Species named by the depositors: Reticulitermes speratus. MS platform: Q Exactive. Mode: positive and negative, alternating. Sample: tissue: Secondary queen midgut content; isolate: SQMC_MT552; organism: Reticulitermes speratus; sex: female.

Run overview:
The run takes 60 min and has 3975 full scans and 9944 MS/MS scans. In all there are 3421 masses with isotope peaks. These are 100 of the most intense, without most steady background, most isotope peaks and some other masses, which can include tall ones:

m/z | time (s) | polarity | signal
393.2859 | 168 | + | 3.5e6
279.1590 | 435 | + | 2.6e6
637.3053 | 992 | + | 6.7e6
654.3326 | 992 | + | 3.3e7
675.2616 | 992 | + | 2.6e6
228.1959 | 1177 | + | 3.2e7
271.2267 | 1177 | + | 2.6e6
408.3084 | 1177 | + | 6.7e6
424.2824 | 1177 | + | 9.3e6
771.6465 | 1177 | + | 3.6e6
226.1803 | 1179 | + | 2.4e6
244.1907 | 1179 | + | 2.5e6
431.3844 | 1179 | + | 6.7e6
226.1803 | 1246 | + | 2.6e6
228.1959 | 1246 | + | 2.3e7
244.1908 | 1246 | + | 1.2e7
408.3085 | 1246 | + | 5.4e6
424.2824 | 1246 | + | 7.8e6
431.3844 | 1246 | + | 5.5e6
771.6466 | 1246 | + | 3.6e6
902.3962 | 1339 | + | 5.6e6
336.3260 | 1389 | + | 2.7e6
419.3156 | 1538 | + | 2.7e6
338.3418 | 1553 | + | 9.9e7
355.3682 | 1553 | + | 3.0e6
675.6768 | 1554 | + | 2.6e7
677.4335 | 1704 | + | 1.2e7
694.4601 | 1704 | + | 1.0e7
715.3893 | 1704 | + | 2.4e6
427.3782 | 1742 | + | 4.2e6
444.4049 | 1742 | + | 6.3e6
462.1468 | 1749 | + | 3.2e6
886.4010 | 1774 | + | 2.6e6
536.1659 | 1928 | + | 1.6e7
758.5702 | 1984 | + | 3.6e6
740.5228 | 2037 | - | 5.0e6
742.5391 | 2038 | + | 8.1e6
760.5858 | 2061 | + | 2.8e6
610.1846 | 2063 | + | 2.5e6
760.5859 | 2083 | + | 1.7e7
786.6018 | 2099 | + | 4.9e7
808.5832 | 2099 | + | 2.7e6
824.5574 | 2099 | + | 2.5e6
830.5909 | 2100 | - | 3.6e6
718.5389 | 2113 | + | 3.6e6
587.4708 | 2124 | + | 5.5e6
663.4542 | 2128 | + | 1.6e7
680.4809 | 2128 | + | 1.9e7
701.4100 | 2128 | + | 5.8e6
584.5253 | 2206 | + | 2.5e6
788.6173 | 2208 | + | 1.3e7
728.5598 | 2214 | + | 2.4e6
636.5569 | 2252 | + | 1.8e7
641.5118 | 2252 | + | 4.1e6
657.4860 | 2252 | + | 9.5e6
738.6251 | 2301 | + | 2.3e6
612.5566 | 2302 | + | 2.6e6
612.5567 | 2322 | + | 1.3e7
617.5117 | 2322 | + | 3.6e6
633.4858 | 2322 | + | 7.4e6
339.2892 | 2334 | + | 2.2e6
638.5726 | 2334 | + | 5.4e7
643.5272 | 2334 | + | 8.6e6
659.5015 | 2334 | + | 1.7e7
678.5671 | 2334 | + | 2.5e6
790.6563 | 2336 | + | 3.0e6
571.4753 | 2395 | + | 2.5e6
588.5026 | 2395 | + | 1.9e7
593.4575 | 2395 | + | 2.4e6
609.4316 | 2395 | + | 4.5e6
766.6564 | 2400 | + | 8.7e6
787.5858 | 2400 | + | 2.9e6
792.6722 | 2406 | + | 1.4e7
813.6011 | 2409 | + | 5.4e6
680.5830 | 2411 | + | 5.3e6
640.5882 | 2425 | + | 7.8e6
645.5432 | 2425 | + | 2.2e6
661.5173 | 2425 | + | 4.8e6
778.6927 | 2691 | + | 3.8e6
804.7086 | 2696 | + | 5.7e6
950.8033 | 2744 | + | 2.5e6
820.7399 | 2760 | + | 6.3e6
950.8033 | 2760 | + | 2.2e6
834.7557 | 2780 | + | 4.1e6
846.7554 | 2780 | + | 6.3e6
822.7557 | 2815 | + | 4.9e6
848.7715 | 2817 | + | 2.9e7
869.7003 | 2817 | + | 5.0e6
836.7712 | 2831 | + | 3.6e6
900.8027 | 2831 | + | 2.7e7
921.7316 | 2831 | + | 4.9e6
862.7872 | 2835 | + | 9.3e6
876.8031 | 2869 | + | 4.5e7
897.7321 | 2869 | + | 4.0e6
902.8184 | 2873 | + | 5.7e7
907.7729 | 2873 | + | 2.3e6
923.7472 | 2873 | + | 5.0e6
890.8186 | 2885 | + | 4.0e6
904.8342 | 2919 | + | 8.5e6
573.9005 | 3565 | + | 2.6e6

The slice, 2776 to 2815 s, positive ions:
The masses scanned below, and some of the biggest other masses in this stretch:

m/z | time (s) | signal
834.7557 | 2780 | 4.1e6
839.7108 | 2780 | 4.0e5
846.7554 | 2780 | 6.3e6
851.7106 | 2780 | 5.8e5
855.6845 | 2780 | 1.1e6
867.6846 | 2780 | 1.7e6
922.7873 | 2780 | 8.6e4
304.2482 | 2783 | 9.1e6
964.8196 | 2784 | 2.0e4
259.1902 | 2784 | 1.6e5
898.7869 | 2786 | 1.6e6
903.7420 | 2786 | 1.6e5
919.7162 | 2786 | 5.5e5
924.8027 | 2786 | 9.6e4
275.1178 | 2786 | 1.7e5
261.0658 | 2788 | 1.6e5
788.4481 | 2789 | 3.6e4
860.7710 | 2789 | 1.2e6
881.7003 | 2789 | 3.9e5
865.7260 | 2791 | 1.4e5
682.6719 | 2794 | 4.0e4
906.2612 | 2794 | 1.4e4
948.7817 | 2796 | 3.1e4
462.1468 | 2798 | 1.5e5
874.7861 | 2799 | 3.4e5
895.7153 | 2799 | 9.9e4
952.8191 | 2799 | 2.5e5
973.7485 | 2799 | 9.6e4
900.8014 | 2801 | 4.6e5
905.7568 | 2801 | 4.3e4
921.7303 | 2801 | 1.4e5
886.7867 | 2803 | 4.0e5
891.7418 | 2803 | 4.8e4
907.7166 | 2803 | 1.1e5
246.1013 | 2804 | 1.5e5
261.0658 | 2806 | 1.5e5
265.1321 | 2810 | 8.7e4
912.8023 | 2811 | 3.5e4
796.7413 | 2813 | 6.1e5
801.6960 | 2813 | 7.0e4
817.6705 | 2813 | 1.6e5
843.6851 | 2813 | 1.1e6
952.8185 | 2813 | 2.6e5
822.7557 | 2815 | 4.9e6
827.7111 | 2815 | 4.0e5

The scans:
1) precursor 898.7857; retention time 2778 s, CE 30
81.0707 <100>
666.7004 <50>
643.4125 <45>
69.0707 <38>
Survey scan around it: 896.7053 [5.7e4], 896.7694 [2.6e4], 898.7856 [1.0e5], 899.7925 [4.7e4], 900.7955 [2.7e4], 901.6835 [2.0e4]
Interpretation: Ion formula probably C57H104NO6+.
Assigned peaks:
- 81.0707: C6H9+
- 69.0707: C5H9+

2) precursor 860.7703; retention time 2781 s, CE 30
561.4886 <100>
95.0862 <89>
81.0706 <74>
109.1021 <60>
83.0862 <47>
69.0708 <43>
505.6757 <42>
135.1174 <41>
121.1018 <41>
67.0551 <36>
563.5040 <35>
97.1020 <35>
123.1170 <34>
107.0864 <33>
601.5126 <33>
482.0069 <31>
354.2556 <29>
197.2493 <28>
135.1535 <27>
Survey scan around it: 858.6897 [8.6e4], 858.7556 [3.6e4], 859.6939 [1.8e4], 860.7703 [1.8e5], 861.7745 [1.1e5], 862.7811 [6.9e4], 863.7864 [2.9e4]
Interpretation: Ion C54H102NO6+, likely [M+NH4]+ of C54H98O6; structure open. Class: Glycerolipids.
Assigned peaks:
- 563.5040: C36H67O4+
- 561.4886: C36H65O4+
- 354.2556: C24H34O2+•
- 135.1174: C10H15+
- 123.1170: C9H15+
- 121.1018: C9H13+
- 109.1021: C8H13+
- 107.0864: C8H11+
- 97.1020: C7H13+
- 95.0862: C7H11+
- 83.0862: C6H11+
- 81.0706: C6H9+
- 69.0708: C5H9+
- 67.0551: C5H7+

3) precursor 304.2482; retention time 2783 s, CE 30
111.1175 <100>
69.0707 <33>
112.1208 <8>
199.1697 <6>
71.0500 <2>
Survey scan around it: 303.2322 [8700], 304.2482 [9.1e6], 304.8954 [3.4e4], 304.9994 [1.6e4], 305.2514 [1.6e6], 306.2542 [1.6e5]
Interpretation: [M+NH4]+ of C16H30O4, probably 2,2,4-Trimethyl-1,3-pentadienol diisobutyrate, CC(C)C(=O)OCC(C)(C)C(OC(=O)C(C)C)C(C)C. Class: Carboxylic acids and derivatives.
Structure candidates for C16H30O4 [M+NH4]+, most likely first:
- 2,2,4-Trimethyl-1,3-pentadienol diisobutyrate, CC(C)C(=O)OCC(C)(C)C(OC(=O)C(C)C)C(C)C, p=87%
- (3-butanoyloxy-2,2,4-trimethylpentyl) butanoate, CCCC(=O)OCC(C)(C)C(OC(=O)CCC)C(C)C, p=4%
- something else, p=9%
Assigned peaks:
- 199.1697: C12H23O2+
- 111.1175: C8H15+
- 69.0707: C5H9+

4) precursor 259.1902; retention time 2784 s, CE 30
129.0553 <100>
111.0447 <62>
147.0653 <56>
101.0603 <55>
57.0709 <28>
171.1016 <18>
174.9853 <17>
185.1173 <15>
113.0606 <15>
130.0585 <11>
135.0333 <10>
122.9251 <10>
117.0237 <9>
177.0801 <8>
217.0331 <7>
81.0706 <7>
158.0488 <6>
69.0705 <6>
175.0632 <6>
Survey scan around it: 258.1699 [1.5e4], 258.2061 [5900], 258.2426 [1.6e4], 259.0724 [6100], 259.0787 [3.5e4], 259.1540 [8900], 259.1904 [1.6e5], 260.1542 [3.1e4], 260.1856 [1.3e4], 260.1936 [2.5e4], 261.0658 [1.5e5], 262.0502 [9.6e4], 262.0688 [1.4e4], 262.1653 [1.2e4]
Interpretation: Tentatively dibutyladipate, CCCCOC(=O)CCCCC(=O)OCCCC (C14H26O4, [M+H]+). Class: Fatty Acyls.
Structure candidates for C14H26O4 [M+H]+, most likely first:
- dibutyladipate, CCCCOC(=O)CCCCC(=O)OCCCC, p=55%
- Diisobutyl adipate, CC(C)COC(=O)CCCCC(=O)OCC(C)C, p=19%
- something else, p=26%
Assigned peaks:
- 185.1173: C10H17O3+ (loss of C4H10O)
- 171.1016: C9H15O3+ (loss of C5H12O)
- 147.0653: C6H11O4+
- 129.0553: C6H9O3+
- 113.0606: C6H9O2+
- 111.0447: C6H7O2+
- 101.0603: C5H9O2+
- 81.0706: C6H9+
- 69.0705: C5H9+
- 57.0709: C4H9+

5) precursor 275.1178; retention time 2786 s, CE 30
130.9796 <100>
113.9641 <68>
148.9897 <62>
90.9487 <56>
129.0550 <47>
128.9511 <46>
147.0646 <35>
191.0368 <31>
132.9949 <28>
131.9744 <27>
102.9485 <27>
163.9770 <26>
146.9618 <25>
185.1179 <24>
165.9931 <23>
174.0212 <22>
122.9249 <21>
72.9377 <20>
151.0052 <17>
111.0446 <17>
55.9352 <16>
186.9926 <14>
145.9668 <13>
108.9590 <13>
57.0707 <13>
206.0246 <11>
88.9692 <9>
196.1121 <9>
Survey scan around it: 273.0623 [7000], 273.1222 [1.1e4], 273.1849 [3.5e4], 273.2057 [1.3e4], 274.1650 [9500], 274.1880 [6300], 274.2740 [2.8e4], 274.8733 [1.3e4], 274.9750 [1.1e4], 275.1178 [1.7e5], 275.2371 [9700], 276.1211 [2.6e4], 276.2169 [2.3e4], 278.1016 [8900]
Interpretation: Likely iron adduct ion: FeC11H25NO3+.

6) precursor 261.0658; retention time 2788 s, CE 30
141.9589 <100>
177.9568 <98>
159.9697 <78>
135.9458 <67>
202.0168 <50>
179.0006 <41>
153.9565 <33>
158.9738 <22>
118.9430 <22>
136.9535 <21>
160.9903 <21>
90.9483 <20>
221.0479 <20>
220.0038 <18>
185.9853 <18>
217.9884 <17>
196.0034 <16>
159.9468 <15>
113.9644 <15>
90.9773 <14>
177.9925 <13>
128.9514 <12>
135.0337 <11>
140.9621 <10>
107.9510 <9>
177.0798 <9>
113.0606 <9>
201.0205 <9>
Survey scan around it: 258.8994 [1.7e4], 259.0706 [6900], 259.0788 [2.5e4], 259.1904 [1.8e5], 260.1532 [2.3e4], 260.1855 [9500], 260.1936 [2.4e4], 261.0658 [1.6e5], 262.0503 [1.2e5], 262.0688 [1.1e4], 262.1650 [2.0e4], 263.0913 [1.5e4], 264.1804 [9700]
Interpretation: Likely iron adduct ion: FeC9H19NO4+.

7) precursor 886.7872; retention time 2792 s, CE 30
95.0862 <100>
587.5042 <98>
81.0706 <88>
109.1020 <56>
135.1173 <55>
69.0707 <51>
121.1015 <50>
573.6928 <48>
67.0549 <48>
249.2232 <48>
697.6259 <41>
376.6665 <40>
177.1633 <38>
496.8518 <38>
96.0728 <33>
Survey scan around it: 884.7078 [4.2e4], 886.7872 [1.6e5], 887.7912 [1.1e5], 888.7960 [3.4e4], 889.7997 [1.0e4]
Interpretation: Ion formula probably C56H104NO6+.
Assigned peaks:
- 587.5042: C38H67O4+
- 135.1173: C10H15+
- 121.1015: C9H13+
- 109.1020: C8H13+
- 95.0862: C7H11+
- 81.0706: C6H9+
- 69.0707: C5H9+
- 67.0549: C5H7+

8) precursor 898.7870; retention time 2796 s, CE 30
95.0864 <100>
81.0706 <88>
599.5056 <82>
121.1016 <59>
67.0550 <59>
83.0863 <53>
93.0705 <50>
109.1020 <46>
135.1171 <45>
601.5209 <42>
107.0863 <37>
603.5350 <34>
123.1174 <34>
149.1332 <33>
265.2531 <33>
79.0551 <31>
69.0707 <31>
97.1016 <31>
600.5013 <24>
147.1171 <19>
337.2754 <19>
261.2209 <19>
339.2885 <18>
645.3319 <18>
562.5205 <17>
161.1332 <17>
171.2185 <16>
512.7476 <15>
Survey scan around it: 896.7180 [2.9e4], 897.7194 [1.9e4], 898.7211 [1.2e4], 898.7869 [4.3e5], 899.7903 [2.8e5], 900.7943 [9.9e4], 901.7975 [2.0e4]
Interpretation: Composition C57H104NO6+; not identified further. Class: Glycerolipids.
Assigned peaks:
- 603.5350: C39H71O4+
- 601.5209: C39H69O4+
- 600.5013: C38H66NO4+
- 599.5056: C39H67O4+
- 562.5205: C36H68NO3+
- 337.2754: C21H37O3+
- 265.2531: C18H33O+
- 161.1332: C12H17+
- 149.1332: C11H17+
- 147.1171: C11H15+
- 135.1171: C10H15+
- 123.1174: C9H15+
- 121.1016: C9H13+
- 109.1020: C8H13+
- 107.0863: C8H11+
- 97.1016: C7H13+
- 95.0864: C7H11+
- 93.0705: C7H9+
- 83.0863: C6H11+
- 81.0706: C6H9+
- 79.0551: C6H7+
- 69.0707: C5H9+
- 67.0550: C5H7+

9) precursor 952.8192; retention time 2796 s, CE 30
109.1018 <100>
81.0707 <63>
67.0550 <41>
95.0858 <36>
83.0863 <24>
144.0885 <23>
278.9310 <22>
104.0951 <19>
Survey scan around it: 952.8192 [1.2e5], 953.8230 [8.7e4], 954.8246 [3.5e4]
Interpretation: Unassigned.

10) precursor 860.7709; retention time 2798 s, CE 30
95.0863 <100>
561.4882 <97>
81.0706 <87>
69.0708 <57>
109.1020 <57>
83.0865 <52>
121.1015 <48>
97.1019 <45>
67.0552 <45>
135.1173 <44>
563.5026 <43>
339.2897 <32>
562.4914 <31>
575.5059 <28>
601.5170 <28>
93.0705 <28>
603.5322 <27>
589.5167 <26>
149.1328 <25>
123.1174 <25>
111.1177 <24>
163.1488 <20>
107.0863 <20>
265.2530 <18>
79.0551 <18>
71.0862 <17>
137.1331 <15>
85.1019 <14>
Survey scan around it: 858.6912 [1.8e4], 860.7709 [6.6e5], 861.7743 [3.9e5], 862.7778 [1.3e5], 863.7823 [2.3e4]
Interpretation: Lipid: TG 51:3 (C54H98O6, [M+NH4]+).
Assigned peaks:
- 575.5059: C37H67O4+
- 561.4882: C36H65O4+
- 339.2897: C21H39O3+
- 265.2530: C18H33O+
- 163.1488: C12H19+
- 149.1328: C11H17+
- 137.1331: C10H17+
- 135.1173: C10H15+
- 123.1174: C9H15+
- 121.1015: C9H13+
- 111.1177: C8H15+
- 109.1020: C8H13+
- 107.0863: C8H11+
- 97.1019: C7H13+
- 95.0863: C7H11+
- 93.0705: C7H9+
- 85.1019: C6H13+
- 83.0865: C6H11+
- 81.0706: C6H9+
- 79.0551: C6H7+
- 71.0862: C5H11+
- 69.0708: C5H9+
- 67.0552: C5H7+

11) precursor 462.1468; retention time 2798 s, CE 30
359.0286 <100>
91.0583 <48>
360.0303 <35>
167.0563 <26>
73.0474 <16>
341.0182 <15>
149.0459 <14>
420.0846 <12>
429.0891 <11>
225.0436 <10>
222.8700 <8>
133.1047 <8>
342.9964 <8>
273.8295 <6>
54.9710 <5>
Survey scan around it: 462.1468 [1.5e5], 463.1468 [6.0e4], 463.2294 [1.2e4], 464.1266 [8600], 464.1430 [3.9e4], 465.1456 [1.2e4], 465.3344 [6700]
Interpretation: Reads as siloxane background ion.

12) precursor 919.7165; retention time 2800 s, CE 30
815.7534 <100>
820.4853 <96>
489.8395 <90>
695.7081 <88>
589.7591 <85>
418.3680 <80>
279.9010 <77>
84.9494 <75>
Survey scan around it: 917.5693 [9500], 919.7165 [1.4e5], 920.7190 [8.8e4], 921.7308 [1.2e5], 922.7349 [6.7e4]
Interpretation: This mass peaks at the same time as that of scan 1, and together they fit one molecule, C57H100O6, as [M+NH4]+ there and [M+K]+ here. So this ion is probably C57H100KO6+.

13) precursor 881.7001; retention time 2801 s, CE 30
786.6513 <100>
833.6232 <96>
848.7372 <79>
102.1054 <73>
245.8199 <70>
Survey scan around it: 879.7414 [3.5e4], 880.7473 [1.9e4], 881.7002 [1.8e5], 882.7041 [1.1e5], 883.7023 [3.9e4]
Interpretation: Appears at about the same time as scan 10, and together they fit one molecule, C54H98O6, as [M+NH4]+ there and [M+K]+ here. That would make the ion C54H98KO6+.

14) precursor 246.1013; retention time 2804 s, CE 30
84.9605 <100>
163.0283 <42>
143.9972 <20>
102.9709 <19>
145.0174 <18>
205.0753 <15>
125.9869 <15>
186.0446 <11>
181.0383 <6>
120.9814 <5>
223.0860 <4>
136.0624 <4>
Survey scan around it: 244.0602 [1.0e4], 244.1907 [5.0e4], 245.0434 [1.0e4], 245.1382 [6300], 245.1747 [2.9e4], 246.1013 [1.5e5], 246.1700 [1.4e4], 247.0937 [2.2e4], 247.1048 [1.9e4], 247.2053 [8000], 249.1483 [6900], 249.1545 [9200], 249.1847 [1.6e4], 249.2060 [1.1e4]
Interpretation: Likely calcium adduct ion: CaC9H20NO4+.

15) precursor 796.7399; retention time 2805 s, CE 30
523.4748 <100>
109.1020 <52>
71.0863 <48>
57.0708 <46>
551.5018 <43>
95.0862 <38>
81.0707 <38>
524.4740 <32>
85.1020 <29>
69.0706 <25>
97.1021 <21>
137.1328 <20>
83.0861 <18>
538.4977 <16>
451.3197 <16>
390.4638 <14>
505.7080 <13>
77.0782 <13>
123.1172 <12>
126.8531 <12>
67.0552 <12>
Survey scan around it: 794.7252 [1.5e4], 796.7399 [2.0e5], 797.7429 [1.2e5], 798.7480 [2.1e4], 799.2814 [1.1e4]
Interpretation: Lipid: TG 46:0 (C49H94O6, [M+NH4]+).
Assigned peaks:
- 523.4748: C33H63O4+
- 137.1328: C10H17+
- 123.1172: C9H15+
- 109.1020: C8H13+
- 97.1021: C7H13+
- 95.0862: C7H11+
- 85.1020: C6H13+
- 83.0861: C6H11+
- 81.0707: C6H9+
- 71.0863: C5H11+
- 69.0706: C5H9+
- 67.0552: C5H7+
- 57.0708: C4H9+

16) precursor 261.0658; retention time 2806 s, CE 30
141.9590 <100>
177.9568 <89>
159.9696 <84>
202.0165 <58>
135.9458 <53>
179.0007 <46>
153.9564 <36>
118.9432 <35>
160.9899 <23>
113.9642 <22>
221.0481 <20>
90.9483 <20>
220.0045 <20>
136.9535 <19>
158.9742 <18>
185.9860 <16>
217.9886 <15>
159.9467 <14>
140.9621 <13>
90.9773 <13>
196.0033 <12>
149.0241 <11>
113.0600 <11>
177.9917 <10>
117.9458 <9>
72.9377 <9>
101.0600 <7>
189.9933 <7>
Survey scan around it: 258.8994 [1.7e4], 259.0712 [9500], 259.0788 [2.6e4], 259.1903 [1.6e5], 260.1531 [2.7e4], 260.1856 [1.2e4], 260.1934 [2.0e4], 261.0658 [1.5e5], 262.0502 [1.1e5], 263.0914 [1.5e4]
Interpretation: Likely iron adduct ion: FeC9H19NO4+.

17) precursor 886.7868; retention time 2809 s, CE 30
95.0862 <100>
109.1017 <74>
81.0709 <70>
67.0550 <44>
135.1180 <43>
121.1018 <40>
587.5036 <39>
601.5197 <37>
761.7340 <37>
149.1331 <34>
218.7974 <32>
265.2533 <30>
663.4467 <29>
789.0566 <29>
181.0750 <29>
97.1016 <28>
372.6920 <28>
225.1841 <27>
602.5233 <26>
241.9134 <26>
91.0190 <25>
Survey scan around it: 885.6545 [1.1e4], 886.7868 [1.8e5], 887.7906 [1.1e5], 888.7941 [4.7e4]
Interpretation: Ion C56H104NO6+, likely [M+NH4]+ of C56H100O6; structure open. Class: Glycerolipids.
Assigned peaks:
- 601.5197: C39H69O4+
- 587.5036: C38H67O4+
- 265.2533: C18H33O+
- 149.1331: C11H17+
- 135.1180: C10H15+
- 121.1018: C9H13+
- 109.1017: C8H13+
- 97.1016: C7H13+
- 95.0862: C7H11+
- 81.0709: C6H9+
- 67.0550: C5H7+

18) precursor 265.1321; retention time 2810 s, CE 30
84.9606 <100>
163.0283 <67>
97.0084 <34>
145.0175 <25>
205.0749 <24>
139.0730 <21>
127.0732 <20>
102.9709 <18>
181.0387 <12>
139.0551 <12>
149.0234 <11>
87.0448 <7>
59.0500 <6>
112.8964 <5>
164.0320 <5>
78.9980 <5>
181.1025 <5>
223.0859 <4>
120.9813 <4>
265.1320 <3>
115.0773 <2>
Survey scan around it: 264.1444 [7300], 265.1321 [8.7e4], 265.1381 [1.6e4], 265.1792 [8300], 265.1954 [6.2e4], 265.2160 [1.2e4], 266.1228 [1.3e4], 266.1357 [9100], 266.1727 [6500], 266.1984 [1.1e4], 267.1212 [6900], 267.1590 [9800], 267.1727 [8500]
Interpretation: Not annotated. The spectrum may be mixed.

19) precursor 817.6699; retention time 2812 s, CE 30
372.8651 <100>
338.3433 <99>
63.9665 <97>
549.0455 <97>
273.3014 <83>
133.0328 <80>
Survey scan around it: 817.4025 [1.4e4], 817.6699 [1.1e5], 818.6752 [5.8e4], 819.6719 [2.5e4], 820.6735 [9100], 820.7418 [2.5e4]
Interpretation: Elutes with scan 15, and together they fit one molecule, C49H94O6, as [M+NH4]+ there and [M+K]+ here. That would make the ion C49H94KO6+.

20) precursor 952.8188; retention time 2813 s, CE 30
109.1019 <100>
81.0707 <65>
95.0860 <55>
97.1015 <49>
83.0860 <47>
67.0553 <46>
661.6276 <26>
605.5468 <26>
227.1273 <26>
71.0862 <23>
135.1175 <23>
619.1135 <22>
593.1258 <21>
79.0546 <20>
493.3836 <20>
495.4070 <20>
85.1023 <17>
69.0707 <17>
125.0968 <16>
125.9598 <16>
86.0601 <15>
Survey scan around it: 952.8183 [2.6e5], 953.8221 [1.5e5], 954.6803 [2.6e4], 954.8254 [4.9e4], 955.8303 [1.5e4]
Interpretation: Unknown.

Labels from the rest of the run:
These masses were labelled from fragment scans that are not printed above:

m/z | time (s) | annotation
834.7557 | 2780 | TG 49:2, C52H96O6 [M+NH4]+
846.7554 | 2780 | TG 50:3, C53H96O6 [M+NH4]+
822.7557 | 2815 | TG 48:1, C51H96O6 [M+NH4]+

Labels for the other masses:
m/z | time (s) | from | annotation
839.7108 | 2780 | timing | probably [M+Na]+ of the molecule that gives 834.7557 (TG 49:2)
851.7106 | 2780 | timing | probably [M+Na]+ of the molecule that gives 846.7554 (TG 50:3)
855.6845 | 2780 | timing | probably [M+K]+ of the molecule that gives 834.7557 (TG 49:2)
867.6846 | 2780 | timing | probably [M+K]+ of the molecule that gives 846.7554 (TG 50:3)
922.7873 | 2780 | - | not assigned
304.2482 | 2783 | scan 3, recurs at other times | likely 2,2,4-Trimethyl-1,3-pentadienol diisobutyrate, C16H30O4 [M+NH4]+, usually a lab contaminant (perhaps background, or a peak's tail)
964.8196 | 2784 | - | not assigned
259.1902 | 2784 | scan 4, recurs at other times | tentatively dibutyladipate, C14H26O4 [M+H]+, usually a lab contaminant (perhaps background, or a peak's tail)
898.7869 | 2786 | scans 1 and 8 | tentatively C57H104NO6+, which with 903.7420 and 919.7162 fits [M+NH4]+ of C57H100O6
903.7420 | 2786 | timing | probably [M+Na]+ of the molecule that gives 898.7869 (tentatively C57H100O6)
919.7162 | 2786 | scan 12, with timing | probably [M+K]+ of the molecule that gives 898.7869 (tentatively C57H100O6)
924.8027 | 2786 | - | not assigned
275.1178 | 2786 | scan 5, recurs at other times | probably an iron adduct ion (perhaps background, or a peak's tail)
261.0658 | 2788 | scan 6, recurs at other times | probably an iron adduct ion (perhaps background, or a peak's tail)
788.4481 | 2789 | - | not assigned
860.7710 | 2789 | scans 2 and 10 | TG 51:3, C54H98O6 [M+NH4]+
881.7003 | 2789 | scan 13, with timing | probably [M+K]+ of the molecule that gives 860.7710 (TG 51:3)
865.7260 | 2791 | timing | probably [M+Na]+ of the molecule that gives 860.7710 (TG 51:3)
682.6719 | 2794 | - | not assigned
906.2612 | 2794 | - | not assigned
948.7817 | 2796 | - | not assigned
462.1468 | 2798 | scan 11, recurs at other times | probably a siloxane background ion (perhaps background, or a peak's tail)
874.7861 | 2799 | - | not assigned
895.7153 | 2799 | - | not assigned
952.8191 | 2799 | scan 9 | not assigned
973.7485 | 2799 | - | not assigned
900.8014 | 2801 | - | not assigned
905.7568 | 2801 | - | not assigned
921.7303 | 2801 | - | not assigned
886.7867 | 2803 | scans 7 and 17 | probably C56H100O6 [M+NH4]+
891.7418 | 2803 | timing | probably [M+Na]+ of the molecule that gives 886.7867 (C56H100O6)
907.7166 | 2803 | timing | probably [M+K]+ of the molecule that gives 886.7867 (C56H100O6)
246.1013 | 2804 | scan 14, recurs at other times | probably a calcium adduct ion (perhaps background, or a peak's tail)
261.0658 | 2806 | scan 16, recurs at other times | probably an iron adduct ion (perhaps background, or a peak's tail)
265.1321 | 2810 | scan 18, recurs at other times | not assigned (perhaps background, or a peak's tail)
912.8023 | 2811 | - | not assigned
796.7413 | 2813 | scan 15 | TG 46:0, C49H94O6 [M+NH4]+
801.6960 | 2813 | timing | probably [M+Na]+ of the molecule that gives 796.7413 (TG 46:0)
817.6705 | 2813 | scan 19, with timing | probably [M+K]+ of the molecule that gives 796.7413 (TG 46:0)
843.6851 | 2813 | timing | probably [M+K]+ of the molecule that gives 822.7557 (TG 48:1)
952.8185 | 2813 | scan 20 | not assigned
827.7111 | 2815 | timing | probably [M+Na]+ of the molecule that gives 822.7557 (TG 48:1)

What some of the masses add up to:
- At 2780 s, 3 masses probably come from one molecule, TG 50:3 (C53H96O6): 846.7554 [M+NH4]+, 851.7106 [M+Na]+ and 867.6846 [M+K]+.
- At 2780 s, 3 masses probably come from one molecule, TG 49:2 (C52H96O6): 834.7557 [M+NH4]+, 839.7108 [M+Na]+ and 855.6845 [M+K]+.
- At 2786 s, 3 masses probably come from one molecule, C57H100O6: 898.7869 [M+NH4]+, 903.7420 [M+Na]+ and 919.7162 [M+K]+.
- At 2789 s, 3 masses probably come from one molecule, TG 51:3 (C54H98O6): 860.7710 [M+NH4]+, 865.7260 [M+Na]+ and 881.7003 [M+K]+.
- At 2803 s, 3 masses probably come from one molecule, C56H100O6: 886.7867 [M+NH4]+, 891.7418 [M+Na]+ and 907.7166 [M+K]+.
- At 2813 s, 3 masses probably come from one molecule, TG 46:0 (C49H94O6): 796.7413 [M+NH4]+, 801.6960 [M+Na]+ and 817.6705 [M+K]+.
- At 2815 s, 3 masses probably come from one molecule, TG 48:1 (C51H96O6): 822.7557 [M+NH4]+, 827.7111 [M+Na]+ and 843.6851 [M+K]+.